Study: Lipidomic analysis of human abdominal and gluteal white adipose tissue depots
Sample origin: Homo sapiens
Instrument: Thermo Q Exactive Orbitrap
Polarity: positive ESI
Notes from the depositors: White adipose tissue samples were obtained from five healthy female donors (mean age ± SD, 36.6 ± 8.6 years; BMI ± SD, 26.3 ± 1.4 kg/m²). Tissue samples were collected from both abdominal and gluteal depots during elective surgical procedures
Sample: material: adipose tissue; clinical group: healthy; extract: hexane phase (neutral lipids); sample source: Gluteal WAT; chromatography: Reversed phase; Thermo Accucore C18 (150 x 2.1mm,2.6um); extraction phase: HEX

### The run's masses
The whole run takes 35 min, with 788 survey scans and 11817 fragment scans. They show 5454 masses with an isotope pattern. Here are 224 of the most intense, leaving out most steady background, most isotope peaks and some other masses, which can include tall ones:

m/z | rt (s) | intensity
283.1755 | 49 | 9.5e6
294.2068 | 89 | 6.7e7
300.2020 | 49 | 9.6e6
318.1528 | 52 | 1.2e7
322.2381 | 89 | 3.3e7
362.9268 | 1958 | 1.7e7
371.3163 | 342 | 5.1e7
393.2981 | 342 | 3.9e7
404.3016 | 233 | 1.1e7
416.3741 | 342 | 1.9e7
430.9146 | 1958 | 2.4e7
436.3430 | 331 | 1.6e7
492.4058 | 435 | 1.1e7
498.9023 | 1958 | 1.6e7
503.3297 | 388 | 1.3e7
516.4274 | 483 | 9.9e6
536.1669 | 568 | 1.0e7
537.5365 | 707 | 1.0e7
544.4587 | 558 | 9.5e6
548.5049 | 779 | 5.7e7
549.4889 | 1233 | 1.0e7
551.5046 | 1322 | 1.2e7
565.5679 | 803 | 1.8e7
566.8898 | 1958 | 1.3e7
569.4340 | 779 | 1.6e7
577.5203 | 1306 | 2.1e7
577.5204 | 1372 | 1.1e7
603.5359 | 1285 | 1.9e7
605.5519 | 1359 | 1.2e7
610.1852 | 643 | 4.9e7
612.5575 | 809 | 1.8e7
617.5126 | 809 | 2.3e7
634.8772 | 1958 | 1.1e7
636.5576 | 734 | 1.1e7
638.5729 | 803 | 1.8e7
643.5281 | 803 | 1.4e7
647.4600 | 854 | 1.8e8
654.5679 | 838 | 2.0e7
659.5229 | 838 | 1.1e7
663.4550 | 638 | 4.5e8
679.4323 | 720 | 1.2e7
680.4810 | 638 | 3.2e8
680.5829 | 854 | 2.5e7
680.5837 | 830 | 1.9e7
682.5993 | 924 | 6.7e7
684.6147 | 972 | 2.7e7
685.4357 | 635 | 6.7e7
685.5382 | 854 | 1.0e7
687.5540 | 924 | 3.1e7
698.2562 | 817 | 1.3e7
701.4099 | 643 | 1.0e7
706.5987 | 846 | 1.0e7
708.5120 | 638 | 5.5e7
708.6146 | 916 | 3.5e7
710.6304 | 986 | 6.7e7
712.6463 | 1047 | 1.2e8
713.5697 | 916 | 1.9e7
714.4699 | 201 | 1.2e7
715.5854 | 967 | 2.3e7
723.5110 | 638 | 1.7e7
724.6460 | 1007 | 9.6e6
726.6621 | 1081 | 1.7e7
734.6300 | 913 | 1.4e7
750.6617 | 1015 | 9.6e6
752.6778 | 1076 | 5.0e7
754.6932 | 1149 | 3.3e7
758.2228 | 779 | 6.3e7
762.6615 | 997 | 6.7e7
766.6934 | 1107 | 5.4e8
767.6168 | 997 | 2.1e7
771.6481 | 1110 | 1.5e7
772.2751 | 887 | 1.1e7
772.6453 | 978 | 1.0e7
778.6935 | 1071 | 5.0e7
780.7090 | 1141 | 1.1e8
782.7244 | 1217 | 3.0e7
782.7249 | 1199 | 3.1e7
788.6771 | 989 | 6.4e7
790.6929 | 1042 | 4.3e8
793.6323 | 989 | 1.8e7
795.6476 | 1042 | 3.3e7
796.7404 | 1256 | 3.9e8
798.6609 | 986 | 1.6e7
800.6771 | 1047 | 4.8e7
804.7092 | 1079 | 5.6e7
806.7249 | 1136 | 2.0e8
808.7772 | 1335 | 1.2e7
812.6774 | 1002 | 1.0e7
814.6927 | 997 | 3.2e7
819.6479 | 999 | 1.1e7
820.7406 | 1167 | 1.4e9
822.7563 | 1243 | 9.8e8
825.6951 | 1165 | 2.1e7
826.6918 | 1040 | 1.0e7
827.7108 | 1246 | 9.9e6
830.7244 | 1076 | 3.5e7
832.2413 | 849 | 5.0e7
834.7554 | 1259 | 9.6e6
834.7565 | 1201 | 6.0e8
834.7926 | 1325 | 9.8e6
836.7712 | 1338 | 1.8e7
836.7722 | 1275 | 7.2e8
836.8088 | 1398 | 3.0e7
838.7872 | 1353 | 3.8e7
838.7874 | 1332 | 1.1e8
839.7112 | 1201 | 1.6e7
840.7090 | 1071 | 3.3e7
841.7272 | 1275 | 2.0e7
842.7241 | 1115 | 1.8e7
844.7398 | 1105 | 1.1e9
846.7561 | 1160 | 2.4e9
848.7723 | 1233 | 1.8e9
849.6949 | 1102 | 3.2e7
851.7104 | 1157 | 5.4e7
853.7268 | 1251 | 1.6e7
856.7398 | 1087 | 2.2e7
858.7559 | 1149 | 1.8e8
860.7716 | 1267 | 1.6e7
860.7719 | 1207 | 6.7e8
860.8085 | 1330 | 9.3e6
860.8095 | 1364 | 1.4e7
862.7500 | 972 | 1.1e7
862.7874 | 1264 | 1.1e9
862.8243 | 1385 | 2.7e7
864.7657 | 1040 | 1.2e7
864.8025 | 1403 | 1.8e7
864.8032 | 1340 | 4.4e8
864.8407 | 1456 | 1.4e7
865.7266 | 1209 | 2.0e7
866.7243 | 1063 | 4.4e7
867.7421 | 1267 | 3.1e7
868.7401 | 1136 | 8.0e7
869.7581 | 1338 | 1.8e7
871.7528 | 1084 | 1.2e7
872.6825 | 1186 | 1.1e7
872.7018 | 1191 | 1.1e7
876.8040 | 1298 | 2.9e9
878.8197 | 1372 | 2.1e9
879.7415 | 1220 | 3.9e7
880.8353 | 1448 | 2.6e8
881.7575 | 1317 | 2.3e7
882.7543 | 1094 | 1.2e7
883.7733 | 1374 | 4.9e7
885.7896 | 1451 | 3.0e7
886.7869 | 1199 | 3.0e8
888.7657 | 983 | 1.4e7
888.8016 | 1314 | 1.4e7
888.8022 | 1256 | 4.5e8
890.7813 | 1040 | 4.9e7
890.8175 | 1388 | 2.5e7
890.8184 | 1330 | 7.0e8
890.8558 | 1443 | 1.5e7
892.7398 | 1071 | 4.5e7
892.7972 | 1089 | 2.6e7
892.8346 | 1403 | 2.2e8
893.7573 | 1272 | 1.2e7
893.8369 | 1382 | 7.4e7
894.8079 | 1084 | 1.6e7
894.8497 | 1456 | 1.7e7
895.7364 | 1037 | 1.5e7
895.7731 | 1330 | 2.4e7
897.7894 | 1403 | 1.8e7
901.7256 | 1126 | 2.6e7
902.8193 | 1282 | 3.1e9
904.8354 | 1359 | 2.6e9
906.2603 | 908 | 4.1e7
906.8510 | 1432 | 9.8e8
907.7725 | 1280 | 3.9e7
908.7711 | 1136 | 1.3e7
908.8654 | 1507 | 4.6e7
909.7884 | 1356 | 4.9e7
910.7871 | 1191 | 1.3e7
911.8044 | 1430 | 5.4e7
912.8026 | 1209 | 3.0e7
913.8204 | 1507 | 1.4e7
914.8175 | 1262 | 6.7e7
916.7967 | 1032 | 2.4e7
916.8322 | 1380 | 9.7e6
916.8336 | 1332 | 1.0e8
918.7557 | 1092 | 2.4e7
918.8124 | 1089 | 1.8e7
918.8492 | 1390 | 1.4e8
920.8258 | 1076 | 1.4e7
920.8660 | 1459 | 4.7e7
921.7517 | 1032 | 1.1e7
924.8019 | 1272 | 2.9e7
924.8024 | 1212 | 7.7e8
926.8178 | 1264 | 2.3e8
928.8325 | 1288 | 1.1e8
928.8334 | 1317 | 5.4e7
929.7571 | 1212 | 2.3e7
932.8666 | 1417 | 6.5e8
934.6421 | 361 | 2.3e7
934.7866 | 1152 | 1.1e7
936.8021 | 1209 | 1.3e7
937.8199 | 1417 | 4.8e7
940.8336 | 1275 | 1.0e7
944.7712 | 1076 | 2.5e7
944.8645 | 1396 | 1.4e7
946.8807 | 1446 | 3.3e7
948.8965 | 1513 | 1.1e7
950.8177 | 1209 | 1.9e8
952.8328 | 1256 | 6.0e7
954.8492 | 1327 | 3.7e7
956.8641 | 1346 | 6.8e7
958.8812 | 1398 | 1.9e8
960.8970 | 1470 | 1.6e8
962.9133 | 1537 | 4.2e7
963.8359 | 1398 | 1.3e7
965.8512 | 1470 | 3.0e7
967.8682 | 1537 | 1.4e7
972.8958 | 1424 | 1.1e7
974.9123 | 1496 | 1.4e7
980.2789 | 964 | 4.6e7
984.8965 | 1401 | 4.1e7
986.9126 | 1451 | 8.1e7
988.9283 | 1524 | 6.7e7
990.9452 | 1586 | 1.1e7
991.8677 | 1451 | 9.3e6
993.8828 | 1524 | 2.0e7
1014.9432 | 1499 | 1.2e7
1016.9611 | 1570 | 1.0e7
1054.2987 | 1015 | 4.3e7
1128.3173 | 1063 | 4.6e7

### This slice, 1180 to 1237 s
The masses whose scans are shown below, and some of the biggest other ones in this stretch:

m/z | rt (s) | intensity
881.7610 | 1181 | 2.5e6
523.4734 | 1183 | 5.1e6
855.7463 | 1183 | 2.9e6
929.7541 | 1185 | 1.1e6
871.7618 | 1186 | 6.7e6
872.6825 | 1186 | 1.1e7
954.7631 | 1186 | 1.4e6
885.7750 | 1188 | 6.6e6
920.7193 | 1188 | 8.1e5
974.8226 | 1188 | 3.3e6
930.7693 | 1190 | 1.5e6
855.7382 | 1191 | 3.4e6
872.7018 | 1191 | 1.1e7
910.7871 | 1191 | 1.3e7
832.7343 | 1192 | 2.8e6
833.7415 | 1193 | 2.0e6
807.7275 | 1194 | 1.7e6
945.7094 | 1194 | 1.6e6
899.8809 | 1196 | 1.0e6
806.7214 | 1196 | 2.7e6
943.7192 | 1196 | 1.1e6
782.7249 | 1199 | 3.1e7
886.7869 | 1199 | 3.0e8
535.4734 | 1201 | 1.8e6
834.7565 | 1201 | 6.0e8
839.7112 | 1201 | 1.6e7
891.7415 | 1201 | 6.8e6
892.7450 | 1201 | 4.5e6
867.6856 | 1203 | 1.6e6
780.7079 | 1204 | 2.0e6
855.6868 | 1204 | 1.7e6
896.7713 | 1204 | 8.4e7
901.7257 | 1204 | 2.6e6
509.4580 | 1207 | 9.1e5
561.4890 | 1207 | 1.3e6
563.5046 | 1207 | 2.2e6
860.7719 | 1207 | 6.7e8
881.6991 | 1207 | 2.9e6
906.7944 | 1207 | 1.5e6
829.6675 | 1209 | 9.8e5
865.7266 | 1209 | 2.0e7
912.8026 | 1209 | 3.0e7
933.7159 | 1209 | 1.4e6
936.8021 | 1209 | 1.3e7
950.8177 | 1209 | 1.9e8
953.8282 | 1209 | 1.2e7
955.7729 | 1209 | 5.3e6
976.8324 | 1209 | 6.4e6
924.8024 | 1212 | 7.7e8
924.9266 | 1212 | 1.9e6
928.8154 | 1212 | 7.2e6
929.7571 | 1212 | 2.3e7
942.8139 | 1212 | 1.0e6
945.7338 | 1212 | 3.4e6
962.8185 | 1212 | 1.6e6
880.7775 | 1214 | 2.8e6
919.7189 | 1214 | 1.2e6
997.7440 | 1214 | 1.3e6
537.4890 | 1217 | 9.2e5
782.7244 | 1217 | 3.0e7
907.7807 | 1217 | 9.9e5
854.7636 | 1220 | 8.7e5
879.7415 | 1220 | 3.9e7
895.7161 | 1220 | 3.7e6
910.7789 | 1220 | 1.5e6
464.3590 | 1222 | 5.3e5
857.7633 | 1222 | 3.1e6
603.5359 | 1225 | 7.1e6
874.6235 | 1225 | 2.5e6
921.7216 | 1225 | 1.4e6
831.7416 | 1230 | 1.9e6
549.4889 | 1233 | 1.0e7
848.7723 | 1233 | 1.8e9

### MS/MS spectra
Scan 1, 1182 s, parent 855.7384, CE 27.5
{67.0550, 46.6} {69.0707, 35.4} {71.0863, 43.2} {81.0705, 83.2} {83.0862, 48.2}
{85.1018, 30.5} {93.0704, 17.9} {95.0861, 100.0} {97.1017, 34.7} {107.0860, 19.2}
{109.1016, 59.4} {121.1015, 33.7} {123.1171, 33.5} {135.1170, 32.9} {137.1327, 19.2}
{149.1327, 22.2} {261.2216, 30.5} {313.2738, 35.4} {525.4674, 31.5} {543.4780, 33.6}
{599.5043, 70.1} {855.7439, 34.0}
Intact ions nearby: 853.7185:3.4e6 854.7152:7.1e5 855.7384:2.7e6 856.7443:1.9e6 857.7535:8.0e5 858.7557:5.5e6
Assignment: Fragments with one fitting formula: 137.1327 C10H17+, 109.1016 C8H13+, 107.0860 C8H11+, 97.1017 C7H13+, 95.0861 C7H11+, 93.0704 C7H9+, 85.1018 C6H13+, 83.0862 C6H11+, 81.0705 C6H9+, 71.0863 C5H11+, 69.0707 C5H9+, 67.0550 C5H7+.

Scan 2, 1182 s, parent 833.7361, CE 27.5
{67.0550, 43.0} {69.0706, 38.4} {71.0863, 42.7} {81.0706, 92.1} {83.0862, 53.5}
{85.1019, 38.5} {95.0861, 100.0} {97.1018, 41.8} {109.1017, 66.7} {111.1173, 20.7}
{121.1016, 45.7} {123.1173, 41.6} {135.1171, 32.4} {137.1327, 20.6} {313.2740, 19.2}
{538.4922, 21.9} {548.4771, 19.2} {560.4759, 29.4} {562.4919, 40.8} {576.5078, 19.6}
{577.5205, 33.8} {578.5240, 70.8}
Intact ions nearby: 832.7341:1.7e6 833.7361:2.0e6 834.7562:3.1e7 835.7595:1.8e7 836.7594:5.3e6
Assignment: Ion formula C51H97N2O6+; adduct and structure open. Another ion of the same compound would help confirm this.
Fragment ions:
  67.0550 C5H7+
  69.0706 C5H9+
  71.0863 C5H11+
  81.0706 C6H9+
  83.0862 C6H11+
  85.1019 C6H13+
  95.0861 C7H11+
  97.1018 C7H13+
  109.1017 C8H13+
  111.1173 C8H15+
  137.1327 C10H17+
  577.5205 C37H69O4+

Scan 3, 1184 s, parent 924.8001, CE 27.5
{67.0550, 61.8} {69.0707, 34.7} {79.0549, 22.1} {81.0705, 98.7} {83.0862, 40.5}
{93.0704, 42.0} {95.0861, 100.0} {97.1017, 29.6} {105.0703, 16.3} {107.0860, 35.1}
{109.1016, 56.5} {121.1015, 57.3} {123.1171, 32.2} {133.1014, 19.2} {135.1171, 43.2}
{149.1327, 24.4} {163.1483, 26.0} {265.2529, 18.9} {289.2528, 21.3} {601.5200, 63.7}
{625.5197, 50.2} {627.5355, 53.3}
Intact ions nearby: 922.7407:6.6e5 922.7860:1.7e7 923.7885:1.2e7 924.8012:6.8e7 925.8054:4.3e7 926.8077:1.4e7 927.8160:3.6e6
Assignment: triacylglycerol; TG 56:6; C59H102O6; [M+NH4]+.
Fragment ions:
  67.0550 C5H7+
  69.0707 C5H9+
  79.0549 C6H7+
  81.0705 C6H9+
  83.0862 C6H11+
  93.0704 C7H9+
  95.0861 C7H11+
  97.1017 C7H13+
  105.0703 C8H9+
  107.0860 C8H11+
  109.1016 C8H13+
  133.1014 C10H13+
  163.1483 C12H19+
  265.2529 C18H33O+
  601.5200 C39H69O4+
  625.5197 C41H69O4+
  627.5355 C41H71O4+

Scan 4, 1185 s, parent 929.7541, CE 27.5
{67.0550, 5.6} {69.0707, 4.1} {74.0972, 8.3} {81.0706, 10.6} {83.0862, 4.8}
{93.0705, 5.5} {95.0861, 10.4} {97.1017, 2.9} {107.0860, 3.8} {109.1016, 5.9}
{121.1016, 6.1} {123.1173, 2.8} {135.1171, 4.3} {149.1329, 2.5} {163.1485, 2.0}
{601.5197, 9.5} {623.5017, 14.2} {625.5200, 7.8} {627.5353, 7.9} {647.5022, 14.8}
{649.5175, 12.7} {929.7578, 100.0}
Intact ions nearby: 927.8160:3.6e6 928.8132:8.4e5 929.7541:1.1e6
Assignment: Ion formula probably C59H102NaO6+.
Fragment ions:
  67.0550 C5H7+
  69.0707 C5H9+
  81.0706 C6H9+
  83.0862 C6H11+
  93.0705 C7H9+
  95.0861 C7H11+
  97.1017 C7H13+
  107.0860 C8H11+
  109.1016 C8H13+
  163.1485 C12H19+
  623.5017 C39H68NaO4+
  647.5022 C41H68NaO4+
  649.5175 C41H70NaO4+
  929.7578 precursor

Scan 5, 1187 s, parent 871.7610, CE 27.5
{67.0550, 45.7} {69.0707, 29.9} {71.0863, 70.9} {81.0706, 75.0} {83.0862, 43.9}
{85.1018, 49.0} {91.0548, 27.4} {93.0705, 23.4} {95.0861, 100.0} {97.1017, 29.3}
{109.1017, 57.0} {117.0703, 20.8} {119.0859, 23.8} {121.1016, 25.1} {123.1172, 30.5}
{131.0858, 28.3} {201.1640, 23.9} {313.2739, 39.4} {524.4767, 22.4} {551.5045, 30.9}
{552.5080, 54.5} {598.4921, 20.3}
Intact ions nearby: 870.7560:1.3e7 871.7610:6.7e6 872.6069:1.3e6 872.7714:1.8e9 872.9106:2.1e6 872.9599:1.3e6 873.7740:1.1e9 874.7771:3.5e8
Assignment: Ion formula probably C55H100NO6+.

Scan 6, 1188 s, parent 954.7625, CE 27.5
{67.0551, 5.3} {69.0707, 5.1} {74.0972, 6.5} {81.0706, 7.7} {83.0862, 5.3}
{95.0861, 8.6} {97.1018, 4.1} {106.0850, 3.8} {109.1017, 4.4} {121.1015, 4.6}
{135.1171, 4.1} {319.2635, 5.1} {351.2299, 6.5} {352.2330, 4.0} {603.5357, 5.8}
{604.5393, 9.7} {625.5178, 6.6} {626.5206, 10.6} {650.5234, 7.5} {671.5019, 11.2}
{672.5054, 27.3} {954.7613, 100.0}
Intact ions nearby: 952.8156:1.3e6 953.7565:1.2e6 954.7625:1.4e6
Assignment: Ion formula C61H102NaO6+; adduct and structure open. Likely class: Glycerolipids. What was isolated is the M+1 isotope of that ion.

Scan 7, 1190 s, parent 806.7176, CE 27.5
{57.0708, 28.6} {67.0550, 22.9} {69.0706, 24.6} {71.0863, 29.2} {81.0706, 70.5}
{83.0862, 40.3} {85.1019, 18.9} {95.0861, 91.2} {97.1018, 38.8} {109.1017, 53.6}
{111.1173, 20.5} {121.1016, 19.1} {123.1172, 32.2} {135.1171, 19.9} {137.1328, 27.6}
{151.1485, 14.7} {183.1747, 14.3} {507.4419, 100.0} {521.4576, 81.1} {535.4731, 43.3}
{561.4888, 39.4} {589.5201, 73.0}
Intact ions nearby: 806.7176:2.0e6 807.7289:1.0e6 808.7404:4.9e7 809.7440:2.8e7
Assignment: Fragments with one fitting formula: 151.1485 C11H19+, 137.1328 C10H17+, 111.1173 C8H15+, 109.1017 C8H13+, 97.1018 C7H13+, 95.0861 C7H11+, 85.1019 C6H13+, 83.0862 C6H11+, 81.0706 C6H9+, 71.0863 C5H11+, 69.0706 C5H9+, 67.0550 C5H7+, 57.0708 C4H9+.

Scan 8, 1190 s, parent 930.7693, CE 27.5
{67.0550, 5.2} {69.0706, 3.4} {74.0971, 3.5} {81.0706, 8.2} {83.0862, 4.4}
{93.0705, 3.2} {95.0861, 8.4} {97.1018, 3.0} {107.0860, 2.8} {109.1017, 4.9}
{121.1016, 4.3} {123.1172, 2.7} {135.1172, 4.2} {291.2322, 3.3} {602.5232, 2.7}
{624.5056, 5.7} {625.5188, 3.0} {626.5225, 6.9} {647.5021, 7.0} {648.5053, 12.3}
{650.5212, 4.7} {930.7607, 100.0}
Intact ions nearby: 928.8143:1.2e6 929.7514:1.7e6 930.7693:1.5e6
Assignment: Fragments with one fitting formula: 109.1017 C8H13+, 107.0860 C8H11+, 97.1018 C7H13+, 95.0861 C7H11+, 93.0705 C7H9+, 83.0862 C6H11+, 81.0706 C6H9+, 74.0971 C4H12N+, 69.0706 C5H9+, 67.0550 C5H7+.

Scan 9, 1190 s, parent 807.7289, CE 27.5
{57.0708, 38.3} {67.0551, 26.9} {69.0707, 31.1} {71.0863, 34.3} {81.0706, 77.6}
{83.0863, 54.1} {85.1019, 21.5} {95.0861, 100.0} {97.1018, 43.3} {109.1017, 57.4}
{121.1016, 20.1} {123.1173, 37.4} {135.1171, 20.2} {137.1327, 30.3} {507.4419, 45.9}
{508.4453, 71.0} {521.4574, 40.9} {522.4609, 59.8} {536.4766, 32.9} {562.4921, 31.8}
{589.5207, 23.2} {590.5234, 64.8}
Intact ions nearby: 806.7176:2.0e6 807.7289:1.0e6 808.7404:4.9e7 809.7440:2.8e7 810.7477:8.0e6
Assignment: Ion formula probably C50H96NO6+.

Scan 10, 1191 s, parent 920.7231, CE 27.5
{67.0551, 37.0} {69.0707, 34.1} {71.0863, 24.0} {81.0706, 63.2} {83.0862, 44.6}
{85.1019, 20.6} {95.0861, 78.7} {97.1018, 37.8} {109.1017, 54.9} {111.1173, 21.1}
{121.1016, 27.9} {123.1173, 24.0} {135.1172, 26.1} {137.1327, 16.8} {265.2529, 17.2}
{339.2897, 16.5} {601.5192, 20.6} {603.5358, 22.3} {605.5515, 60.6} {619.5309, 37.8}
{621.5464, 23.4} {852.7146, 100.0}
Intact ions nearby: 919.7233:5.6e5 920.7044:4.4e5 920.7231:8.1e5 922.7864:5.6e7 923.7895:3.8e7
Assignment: Fragments with one fitting formula: 137.1327 C10H17+, 111.1173 C8H15+, 109.1017 C8H13+, 97.1018 C7H13+, 95.0861 C7H11+, 85.1019 C6H13+, 83.0862 C6H11+, 81.0706 C6H9+, 71.0863 C5H11+, 69.0707 C5H9+, 67.0551 C5H7+.

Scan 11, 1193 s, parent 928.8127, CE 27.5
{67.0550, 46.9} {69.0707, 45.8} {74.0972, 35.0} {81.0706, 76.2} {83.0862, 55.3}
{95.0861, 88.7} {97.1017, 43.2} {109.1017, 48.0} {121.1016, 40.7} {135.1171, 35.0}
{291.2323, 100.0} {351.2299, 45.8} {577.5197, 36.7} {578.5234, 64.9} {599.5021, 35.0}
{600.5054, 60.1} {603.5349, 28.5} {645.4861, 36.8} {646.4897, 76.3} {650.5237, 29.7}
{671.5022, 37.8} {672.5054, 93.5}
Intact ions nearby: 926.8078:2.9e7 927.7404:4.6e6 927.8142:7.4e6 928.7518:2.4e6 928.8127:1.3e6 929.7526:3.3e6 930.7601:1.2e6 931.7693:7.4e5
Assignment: Fragments with one fitting formula: 109.1017 C8H13+, 97.1017 C7H13+, 95.0861 C7H11+, 83.0862 C6H11+, 81.0706 C6H9+, 74.0972 C4H12N+, 69.0707 C5H9+, 67.0550 C5H7+. The spectrum may be mixed.

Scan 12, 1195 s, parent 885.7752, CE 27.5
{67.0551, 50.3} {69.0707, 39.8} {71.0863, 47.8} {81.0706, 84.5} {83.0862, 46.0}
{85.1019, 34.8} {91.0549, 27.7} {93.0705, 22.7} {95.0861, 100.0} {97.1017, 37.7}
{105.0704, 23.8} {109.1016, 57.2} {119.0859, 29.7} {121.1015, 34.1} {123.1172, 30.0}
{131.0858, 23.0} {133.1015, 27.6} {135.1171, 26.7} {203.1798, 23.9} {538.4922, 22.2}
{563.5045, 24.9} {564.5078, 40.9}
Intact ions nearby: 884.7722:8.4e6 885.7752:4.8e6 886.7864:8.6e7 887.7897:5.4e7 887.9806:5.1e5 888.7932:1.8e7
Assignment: Ion formula probably C56H102NO6+.

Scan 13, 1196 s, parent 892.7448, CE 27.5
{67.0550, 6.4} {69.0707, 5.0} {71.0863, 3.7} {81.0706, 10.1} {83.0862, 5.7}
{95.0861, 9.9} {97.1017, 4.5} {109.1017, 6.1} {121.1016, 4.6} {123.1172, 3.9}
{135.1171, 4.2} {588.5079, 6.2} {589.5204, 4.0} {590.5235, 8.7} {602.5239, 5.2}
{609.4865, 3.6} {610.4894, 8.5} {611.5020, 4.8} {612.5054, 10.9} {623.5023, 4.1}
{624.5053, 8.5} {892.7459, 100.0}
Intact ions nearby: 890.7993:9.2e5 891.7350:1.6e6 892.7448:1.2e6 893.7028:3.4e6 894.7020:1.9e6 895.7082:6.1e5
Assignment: Ion formula probably C56H100NaO6+. Likely class: Glycerolipids. What was isolated is the M+1 isotope of that ion.

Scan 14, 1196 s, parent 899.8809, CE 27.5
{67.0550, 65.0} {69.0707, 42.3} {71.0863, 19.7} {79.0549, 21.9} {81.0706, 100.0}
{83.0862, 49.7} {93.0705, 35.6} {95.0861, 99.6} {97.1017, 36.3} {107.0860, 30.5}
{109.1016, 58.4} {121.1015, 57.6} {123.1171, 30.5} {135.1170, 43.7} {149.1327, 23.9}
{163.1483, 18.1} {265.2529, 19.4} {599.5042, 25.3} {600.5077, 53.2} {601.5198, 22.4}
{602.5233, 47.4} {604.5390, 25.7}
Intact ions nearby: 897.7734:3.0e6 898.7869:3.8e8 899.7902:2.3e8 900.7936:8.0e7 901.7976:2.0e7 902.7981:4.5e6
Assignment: Fragments with one fitting formula: 163.1483 C12H19+, 109.1016 C8H13+, 107.0860 C8H11+, 97.1017 C7H13+, 95.0861 C7H11+, 93.0705 C7H9+, 83.0862 C6H11+, 81.0706 C6H9+, 79.0549 C6H7+, 71.0863 C5H11+, 69.0707 C5H9+, 67.0550 C5H7+. The spectrum may be mixed.

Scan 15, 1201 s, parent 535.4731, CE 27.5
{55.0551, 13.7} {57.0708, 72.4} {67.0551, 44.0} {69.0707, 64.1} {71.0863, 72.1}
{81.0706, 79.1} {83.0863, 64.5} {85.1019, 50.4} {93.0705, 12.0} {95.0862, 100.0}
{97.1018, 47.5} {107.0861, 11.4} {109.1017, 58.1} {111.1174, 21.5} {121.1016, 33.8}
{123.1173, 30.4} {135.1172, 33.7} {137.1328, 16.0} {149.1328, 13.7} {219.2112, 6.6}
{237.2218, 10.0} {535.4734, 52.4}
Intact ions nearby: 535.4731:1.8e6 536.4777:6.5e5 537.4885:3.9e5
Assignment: Ion formula C34H63O4+; adduct and structure open. Likely class: Glycerolipids.
Fragment ions:
  55.0551 C4H7+
  57.0708 C4H9+
  67.0551 C5H7+
  69.0707 C5H9+
  71.0863 C5H11+
  81.0706 C6H9+
  83.0863 C6H11+
  85.1019 C6H13+
  93.0705 C7H9+
  95.0862 C7H11+
  97.1018 C7H13+
  107.0861 C8H11+
  109.1017 C8H13+
  111.1174 C8H15+
  137.1328 C10H17+
  219.2112 C16H27+
  237.2218 C16H29O+
  535.4734 precursor

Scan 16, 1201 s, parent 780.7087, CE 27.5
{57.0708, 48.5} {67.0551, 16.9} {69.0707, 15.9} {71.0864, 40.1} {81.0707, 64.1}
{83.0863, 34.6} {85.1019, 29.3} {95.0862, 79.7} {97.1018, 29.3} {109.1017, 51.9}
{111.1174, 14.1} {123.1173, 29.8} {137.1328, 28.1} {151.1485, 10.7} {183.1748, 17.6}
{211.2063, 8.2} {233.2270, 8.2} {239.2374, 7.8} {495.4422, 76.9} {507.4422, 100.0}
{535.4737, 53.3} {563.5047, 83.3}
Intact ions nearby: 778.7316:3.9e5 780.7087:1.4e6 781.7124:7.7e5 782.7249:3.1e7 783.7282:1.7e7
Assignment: Level 3: TG 45:1 | C48H90O6 | [M+NH4]+.
Fragment ions:
  57.0708 C4H9+
  67.0551 C5H7+
  69.0707 C5H9+
  71.0864 C5H11+
  81.0707 C6H9+
  83.0863 C6H11+
  85.1019 C6H13+
  95.0862 C7H11+
  97.1018 C7H13+
  109.1017 C8H13+
  111.1174 C8H15+
  137.1328 C10H17+
  151.1485 C11H19+
  183.1748 C12H23O+
  211.2063 C14H27O+
  233.2270 C17H29+
  239.2374 C16H31O+
  495.4422 C31H59O4+
  507.4422 C32H59O4+
  535.4737 C34H63O4+
  563.5047 C36H67O4+

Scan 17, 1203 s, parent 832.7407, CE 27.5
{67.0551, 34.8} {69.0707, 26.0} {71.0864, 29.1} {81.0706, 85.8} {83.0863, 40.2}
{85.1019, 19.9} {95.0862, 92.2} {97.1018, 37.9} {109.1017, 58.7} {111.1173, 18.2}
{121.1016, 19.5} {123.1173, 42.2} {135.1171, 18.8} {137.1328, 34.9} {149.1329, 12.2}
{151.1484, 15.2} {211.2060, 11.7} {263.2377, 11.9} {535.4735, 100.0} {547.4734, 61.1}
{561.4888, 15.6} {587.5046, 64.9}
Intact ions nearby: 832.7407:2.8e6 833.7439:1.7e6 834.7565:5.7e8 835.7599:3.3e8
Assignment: triacylglycerol; TG 49:3; C52H94O6; [M+NH4]+. Sum composition; the individual chains are not resolved.
Fragment ions:
  67.0551 C5H7+
  69.0707 C5H9+
  71.0864 C5H11+
  81.0706 C6H9+
  83.0863 C6H11+
  85.1019 C6H13+
  95.0862 C7H11+
  97.1018 C7H13+
  109.1017 C8H13+
  111.1173 C8H15+
  137.1328 C10H17+
  151.1484 C11H19+
  211.2060 C14H27O+
  263.2377 C18H31O+
  535.4735 C34H63O4+
  547.4734 C35H63O4+
  561.4888 C36H65O4+
  587.5046 C38H67O4+

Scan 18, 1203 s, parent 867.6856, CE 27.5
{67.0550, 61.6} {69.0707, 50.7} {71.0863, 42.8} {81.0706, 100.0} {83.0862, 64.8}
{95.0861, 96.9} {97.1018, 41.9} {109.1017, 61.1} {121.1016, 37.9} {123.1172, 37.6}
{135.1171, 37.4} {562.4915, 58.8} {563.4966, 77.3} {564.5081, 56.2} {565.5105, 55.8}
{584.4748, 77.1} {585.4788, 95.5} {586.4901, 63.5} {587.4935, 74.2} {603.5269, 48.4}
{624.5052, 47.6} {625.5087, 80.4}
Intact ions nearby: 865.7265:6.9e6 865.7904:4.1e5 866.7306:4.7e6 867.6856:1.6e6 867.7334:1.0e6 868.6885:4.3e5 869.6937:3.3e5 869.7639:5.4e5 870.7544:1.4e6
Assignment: Ion formula probably C53H96KO6+.
Fragment ions:
  67.0550 C5H7+
  69.0707 C5H9+
  71.0863 C5H11+
  81.0706 C6H9+
  83.0862 C6H11+
  95.0861 C7H11+
  97.1018 C7H13+
  109.1017 C8H13+
  562.4915 C38H67K+•
  563.4966 C38H68K+
  564.5081 C38H69K+•
  586.4901 C40H67K+•

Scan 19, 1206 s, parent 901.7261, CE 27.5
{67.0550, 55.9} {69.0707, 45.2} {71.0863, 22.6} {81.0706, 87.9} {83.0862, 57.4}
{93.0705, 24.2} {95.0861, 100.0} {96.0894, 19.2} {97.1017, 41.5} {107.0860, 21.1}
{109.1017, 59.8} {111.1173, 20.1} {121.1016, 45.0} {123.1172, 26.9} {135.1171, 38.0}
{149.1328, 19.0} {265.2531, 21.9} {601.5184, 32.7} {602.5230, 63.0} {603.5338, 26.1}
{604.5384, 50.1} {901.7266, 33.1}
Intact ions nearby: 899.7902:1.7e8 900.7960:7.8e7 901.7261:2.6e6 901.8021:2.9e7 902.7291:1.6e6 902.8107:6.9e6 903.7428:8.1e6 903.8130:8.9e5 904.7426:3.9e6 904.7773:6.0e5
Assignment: Ion formula probably C57H98NaO6+.
Fragment ions:
  67.0550 C5H7+
  69.0707 C5H9+
  71.0863 C5H11+
  81.0706 C6H9+
  83.0862 C6H11+
  93.0705 C7H9+
  95.0861 C7H11+
  97.1017 C7H13+
  107.0860 C8H11+
  109.1017 C8H13+
  111.1173 C8H15+
  265.2531 C18H33O+
  601.5184 C37H70NaO4+
  603.5338 C37H72NaO4+
  901.7266 precursor

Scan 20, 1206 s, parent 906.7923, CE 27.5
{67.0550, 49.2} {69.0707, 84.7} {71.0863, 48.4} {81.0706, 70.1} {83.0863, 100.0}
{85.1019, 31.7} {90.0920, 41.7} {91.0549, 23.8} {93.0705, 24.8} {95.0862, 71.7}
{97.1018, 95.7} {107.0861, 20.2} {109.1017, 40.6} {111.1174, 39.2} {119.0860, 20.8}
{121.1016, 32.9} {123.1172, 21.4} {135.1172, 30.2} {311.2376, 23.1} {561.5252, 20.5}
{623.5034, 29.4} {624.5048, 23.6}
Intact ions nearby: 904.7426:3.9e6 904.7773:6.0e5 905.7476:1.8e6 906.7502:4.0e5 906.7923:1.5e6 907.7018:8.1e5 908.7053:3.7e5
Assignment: Ion formula C59H104NO5+; adduct and structure open. Another ion of the same compound would help confirm this.
Fragment ions:
  67.0550 C5H7+
  69.0707 C5H9+
  71.0863 C5H11+
  81.0706 C6H9+
  83.0863 C6H11+
  85.1019 C6H13+
  90.0920 C4H12NO+
  91.0549 C7H7+
  93.0705 C7H9+
  95.0862 C7H11+
  97.1018 C7H13+
  107.0861 C8H11+
  109.1017 C8H13+
  111.1174 C8H15+
  119.0860 C9H11+
  311.2376 C22H31O+
  561.5252 C37H69O3+

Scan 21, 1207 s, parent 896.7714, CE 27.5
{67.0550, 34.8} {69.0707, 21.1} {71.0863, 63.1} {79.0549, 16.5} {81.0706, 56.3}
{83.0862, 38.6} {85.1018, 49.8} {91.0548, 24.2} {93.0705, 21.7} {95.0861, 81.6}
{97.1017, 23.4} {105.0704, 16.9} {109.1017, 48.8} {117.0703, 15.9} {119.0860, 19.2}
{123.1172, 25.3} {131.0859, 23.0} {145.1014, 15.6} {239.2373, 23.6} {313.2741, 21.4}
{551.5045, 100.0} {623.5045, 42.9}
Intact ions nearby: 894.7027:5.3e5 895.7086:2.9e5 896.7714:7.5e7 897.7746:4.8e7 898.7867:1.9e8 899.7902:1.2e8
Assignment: triacylglycerol; TG 54:6; C57H98O6; [M+NH4]+. Only the total of carbons and double bonds is known.
Fragment ions:
  67.0550 C5H7+
  69.0707 C5H9+
  71.0863 C5H11+
  79.0549 C6H7+
  81.0706 C6H9+
  83.0862 C6H11+
  85.1018 C6H13+
  91.0548 C7H7+
  93.0705 C7H9+
  95.0861 C7H11+
  97.1017 C7H13+
  105.0704 C8H9+
  109.1017 C8H13+
  117.0703 C9H9+
  119.0860 C9H11+
  131.0859 C10H11+
  145.1014 C11H13+
  239.2373 C16H31O+
  313.2741 C19H37O3+
  551.5045 C35H67O4+
  623.5045 C41H67O4+

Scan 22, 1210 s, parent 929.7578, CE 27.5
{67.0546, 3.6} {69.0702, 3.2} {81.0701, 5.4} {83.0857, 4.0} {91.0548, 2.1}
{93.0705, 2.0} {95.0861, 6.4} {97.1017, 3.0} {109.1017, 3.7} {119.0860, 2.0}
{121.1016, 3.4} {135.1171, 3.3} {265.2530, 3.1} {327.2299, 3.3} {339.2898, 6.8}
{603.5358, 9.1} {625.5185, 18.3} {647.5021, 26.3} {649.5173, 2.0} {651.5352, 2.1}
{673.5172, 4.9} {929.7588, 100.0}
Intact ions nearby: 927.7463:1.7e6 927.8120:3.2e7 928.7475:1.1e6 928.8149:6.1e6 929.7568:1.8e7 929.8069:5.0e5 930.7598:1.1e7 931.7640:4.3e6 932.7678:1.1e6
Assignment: This mass peaks at the same time as that of scan 3, and together they fit one molecule, C59H102O6, as [M+NH4]+ there and [M+Na]+ here. That would make the ion C59H102NaO6+.
Fragment ions:
  67.0546 C5H7+
  69.0702 C5H9+
  81.0701 C6H9+
  83.0857 C6H11+
  91.0548 C7H7+
  93.0705 C7H9+
  95.0861 C7H11+
  97.1017 C7H13+
  109.1017 C8H13+
  119.0860 C9H11+
  265.2530 C18H33O+
  327.2299 C20H32NaO2+
  625.5185 C39H70NaO4+
  647.5021 C41H68NaO4+
  649.5173 C41H70NaO4+
  651.5352 C41H72NaO4+
  929.7588 precursor

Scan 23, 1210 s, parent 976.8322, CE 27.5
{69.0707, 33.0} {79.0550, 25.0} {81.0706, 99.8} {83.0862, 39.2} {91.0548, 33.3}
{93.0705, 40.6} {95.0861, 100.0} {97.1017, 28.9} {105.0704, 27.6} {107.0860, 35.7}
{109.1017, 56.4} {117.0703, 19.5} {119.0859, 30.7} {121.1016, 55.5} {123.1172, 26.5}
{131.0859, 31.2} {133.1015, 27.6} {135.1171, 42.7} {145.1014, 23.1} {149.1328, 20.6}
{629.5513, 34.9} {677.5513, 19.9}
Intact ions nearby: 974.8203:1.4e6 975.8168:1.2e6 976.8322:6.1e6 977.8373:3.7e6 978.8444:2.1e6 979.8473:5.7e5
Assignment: C63H110NO6+; most likely C63H106O6 as [M+NH4]+. No structure assigned.
Fragment ions:
  69.0707 C5H9+
  79.0550 C6H7+
  81.0706 C6H9+
  83.0862 C6H11+
  91.0548 C7H7+
  93.0705 C7H9+
  95.0861 C7H11+
  97.1017 C7H13+
  105.0704 C8H9+
  107.0860 C8H11+
  109.1017 C8H13+
  117.0703 C9H9+
  119.0859 C9H11+
  131.0859 C10H11+
  133.1015 C10H13+
  145.1014 C11H13+
  629.5513 C41H73O4+
  677.5513 C45H73O4+

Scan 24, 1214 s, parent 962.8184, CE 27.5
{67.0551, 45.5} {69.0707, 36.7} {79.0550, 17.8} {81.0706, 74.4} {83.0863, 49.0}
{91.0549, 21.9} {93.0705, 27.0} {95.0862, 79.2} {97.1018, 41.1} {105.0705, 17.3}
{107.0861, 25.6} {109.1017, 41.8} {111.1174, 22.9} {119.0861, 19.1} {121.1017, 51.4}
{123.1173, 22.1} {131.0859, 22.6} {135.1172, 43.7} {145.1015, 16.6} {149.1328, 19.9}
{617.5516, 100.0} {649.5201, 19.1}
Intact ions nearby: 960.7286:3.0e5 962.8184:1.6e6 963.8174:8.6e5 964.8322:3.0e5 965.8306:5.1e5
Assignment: Lipid: TG 59:8 (C62H104O6, [M+NH4]+). Sum composition; the individual chains are not resolved.
Fragment ions:
  67.0551 C5H7+
  69.0707 C5H9+
  79.0550 C6H7+
  81.0706 C6H9+
  83.0863 C6H11+
  91.0549 C7H7+
  93.0705 C7H9+
  95.0862 C7H11+
  97.1018 C7H13+
  105.0705 C8H9+
  107.0861 C8H11+
  109.1017 C8H13+
  111.1174 C8H15+
  119.0861 C9H11+
  131.0859 C10H11+
  145.1015 C11H13+
  617.5516 C40H73O4+
  649.5201 C43H69O4+

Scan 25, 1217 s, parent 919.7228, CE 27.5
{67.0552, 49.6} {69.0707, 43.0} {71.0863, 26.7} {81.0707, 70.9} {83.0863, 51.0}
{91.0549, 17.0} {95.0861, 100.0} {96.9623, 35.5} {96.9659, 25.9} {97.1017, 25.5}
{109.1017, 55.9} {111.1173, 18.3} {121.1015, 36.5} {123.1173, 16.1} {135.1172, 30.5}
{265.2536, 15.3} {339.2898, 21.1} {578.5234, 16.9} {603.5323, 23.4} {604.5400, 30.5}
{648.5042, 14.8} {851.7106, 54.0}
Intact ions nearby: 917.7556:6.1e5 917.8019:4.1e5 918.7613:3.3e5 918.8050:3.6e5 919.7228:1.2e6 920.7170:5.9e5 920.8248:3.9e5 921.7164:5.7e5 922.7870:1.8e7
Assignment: Fragments with one fitting formula: 111.1173 C8H15+, 109.1017 C8H13+, 97.1017 C7H13+, 95.0861 C7H11+, 91.0549 C7H7+, 83.0863 C6H11+, 81.0707 C6H9+, 71.0863 C5H11+, 69.0707 C5H9+, 67.0552 C5H7+. Often a marker: 91.0549 (benzyl or tropylium); isomers are possible.

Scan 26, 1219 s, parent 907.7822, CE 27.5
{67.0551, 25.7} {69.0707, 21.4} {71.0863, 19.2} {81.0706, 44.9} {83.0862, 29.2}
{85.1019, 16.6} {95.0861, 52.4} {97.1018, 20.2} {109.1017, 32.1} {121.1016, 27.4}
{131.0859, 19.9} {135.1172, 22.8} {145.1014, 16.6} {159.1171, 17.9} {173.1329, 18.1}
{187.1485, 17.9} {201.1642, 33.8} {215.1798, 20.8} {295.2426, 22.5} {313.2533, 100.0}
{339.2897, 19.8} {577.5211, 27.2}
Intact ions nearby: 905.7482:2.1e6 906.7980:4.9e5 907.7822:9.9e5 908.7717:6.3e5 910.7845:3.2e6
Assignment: Fragments with one fitting formula: 173.1329 C13H17+, 159.1171 C12H15+, 145.1014 C11H13+, 131.0859 C10H11+, 109.1017 C8H13+, 97.1018 C7H13+, 95.0861 C7H11+, 85.1019 C6H13+, 83.0862 C6H11+, 81.0706 C6H9+, 71.0863 C5H11+, 69.0707 C5H9+, 67.0551 C5H7+.

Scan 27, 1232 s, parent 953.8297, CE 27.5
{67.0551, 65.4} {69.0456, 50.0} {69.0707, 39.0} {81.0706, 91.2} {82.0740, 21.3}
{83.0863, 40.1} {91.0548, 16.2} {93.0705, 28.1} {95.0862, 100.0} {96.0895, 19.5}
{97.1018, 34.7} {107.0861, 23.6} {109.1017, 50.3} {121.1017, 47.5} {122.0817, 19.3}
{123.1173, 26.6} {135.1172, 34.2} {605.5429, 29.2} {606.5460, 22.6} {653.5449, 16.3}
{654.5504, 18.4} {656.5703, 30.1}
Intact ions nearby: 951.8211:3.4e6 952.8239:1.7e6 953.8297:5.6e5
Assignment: Ion formula C60H109N2O6+; adduct and structure open. Another ion of the same compound would help confirm this.
Fragment ions:
  67.0551 C5H7+
  69.0456 C3H5N2+
  69.0707 C5H9+
  81.0706 C6H9+
  83.0863 C6H11+
  91.0548 C7H7+
  93.0705 C7H9+
  95.0862 C7H11+
  97.1018 C7H13+
  107.0861 C8H11+
  109.1017 C8H13+
  122.0817 C4H12NO3+
  605.5429 C41H69N2O+
  654.5504 C42H72NO4+

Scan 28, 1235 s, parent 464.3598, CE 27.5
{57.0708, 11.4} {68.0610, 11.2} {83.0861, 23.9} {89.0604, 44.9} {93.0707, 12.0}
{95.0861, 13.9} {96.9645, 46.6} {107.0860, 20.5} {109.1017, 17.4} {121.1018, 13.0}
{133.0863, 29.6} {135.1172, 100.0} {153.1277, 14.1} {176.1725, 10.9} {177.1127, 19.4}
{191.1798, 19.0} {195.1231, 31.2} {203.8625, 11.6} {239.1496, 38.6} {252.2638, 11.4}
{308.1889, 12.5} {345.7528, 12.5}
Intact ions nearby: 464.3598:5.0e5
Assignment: Fragments with one fitting formula: 133.0863 C6H13O3+, 109.1017 C8H13+, 107.0860 C8H11+, 95.0861 C7H11+, 93.0707 C7H9+, 89.0604 C4H9O2+, 83.0861 C6H11+, 57.0708 C4H9+. Often a marker: 133.0863 (polyethylene glycol unit), 89.0604 (polyethylene glycol unit); isomers are possible.

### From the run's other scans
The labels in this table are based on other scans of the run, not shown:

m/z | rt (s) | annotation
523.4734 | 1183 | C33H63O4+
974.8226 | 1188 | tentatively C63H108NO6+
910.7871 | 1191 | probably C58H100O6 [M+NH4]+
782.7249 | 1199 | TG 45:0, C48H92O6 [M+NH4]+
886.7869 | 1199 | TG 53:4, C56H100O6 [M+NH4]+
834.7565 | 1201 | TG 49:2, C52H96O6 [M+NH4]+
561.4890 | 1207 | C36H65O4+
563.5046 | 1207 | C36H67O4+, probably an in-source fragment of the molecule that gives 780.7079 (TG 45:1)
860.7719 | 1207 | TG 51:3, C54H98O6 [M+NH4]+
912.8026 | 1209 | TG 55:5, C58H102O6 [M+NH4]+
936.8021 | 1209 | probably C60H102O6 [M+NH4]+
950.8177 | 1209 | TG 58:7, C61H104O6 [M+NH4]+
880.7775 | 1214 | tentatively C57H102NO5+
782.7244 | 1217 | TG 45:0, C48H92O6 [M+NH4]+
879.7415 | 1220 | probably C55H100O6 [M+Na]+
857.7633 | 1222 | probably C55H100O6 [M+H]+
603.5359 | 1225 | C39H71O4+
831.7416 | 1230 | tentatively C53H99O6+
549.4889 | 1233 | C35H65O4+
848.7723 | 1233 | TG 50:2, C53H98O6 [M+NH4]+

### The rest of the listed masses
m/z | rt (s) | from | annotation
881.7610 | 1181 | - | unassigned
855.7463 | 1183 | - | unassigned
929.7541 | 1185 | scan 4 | tentatively C59H102NaO6+
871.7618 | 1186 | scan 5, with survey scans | probably an isotope peak of 870.7563
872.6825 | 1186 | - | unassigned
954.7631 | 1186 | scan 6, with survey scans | probably an isotope peak of 953.7576
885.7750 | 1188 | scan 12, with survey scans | probably an isotope peak of 884.7719
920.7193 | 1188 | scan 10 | unassigned
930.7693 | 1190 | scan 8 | unassigned
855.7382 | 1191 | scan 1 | unassigned
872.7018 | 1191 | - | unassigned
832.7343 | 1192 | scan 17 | TG 49:3, C52H94O6 [M+NH4]+
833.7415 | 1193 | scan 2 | probably C51H97N2O6+
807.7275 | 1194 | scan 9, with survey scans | probably an isotope peak of 806.7214
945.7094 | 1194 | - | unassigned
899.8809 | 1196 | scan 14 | unassigned
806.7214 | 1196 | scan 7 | unassigned
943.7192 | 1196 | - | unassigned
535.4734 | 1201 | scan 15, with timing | C34H63O4+, probably an in-source fragment of the molecule that gives 780.7079 (TG 45:1)
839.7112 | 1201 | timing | probably [M+Na]+ of the molecule that gives 834.7565 (TG 49:2)
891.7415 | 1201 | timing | probably [M+Na]+ of the molecule that gives 886.7869 (TG 53:4)
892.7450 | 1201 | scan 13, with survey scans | probably an isotope peak of 891.7415
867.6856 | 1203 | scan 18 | tentatively C53H96KO6+
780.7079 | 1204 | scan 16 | TG 45:1, C48H90O6 [M+NH4]+
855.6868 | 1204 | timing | probably [M+K]+ of the molecule that gives 834.7565 (TG 49:2)
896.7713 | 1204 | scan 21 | TG 54:6, C57H98O6 [M+NH4]+
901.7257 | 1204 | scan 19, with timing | probably [M+Na]+ of the molecule that gives 896.7713 (TG 54:6)
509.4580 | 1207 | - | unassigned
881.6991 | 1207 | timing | probably [M+K]+ of the molecule that gives 860.7719 (TG 51:3)
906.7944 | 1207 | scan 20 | probably C59H104NO5+
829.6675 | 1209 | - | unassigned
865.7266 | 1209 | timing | probably [M+Na]+ of the molecule that gives 860.7719 (TG 51:3)
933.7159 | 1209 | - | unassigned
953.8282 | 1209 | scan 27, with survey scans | probably an isotope peak of 950.8177, and not the ion that its scan alone suggests
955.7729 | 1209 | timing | probably [M+Na]+ of the molecule that gives 950.8177 (TG 58:7)
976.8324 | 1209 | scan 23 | probably C63H106O6 [M+NH4]+
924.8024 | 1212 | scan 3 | TG 56:6, C59H102O6 [M+NH4]+
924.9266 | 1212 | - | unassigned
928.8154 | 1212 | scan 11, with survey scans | probably an isotope peak of 924.8024
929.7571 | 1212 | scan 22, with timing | probably [M+Na]+ of the molecule that gives 924.8024 (TG 56:6)
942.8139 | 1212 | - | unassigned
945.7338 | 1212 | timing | probably [M+K]+ of the molecule that gives 924.8024 (TG 56:6)
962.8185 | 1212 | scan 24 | TG 59:8, C62H104O6 [M+NH4]+
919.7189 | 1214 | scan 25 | unassigned
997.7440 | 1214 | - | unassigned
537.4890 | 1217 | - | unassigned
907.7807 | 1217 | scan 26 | unassigned
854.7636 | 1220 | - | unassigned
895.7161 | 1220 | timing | probably [M+K]+ of the molecule that gives 879.7415 (C55H100O6)
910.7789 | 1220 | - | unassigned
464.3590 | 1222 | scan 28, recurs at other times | unassigned (perhaps background, or a peak's tail)
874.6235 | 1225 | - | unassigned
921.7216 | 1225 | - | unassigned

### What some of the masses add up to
- At 1199 s, 2 masses probably come from one molecule, TG 53:4 (C56H100O6): 886.7869 [M+NH4]+ and 891.7415 [M+Na]+.
- At 1201 s, 3 masses probably come from one molecule, TG 49:2 (C52H96O6): 834.7565 [M+NH4]+, 839.7112 [M+Na]+ and 855.6868 [M+K]+.
- At 1204 s, 2 masses probably come from one molecule, TG 54:6 (C57H98O6): 896.7713 [M+NH4]+ and 901.7257 [M+Na]+.
- At 1204 s, 3 masses probably come from one molecule, TG 45:1 (C48H90O6): 780.7079 [M+NH4]+, 535.4734 fragment and 563.5046 fragment.
- At 1207 s, 3 masses probably come from one molecule, TG 51:3 (C54H98O6): 860.7719 [M+NH4]+, 865.7266 [M+Na]+ and 881.6991 [M+K]+.
- At 1209 s, 2 masses probably come from one molecule, TG 58:7 (C61H104O6): 950.8177 [M+NH4]+ and 955.7729 [M+Na]+.
- At 1212 s, 3 masses probably come from one molecule, TG 56:6 (C59H102O6): 924.8024 [M+NH4]+, 929.7571 [M+Na]+ and 945.7338 [M+K]+.
- At 1220 s, 2 masses probably come from one molecule, C55H100O6: 879.7415 [M+Na]+ and 895.7161 [M+K]+.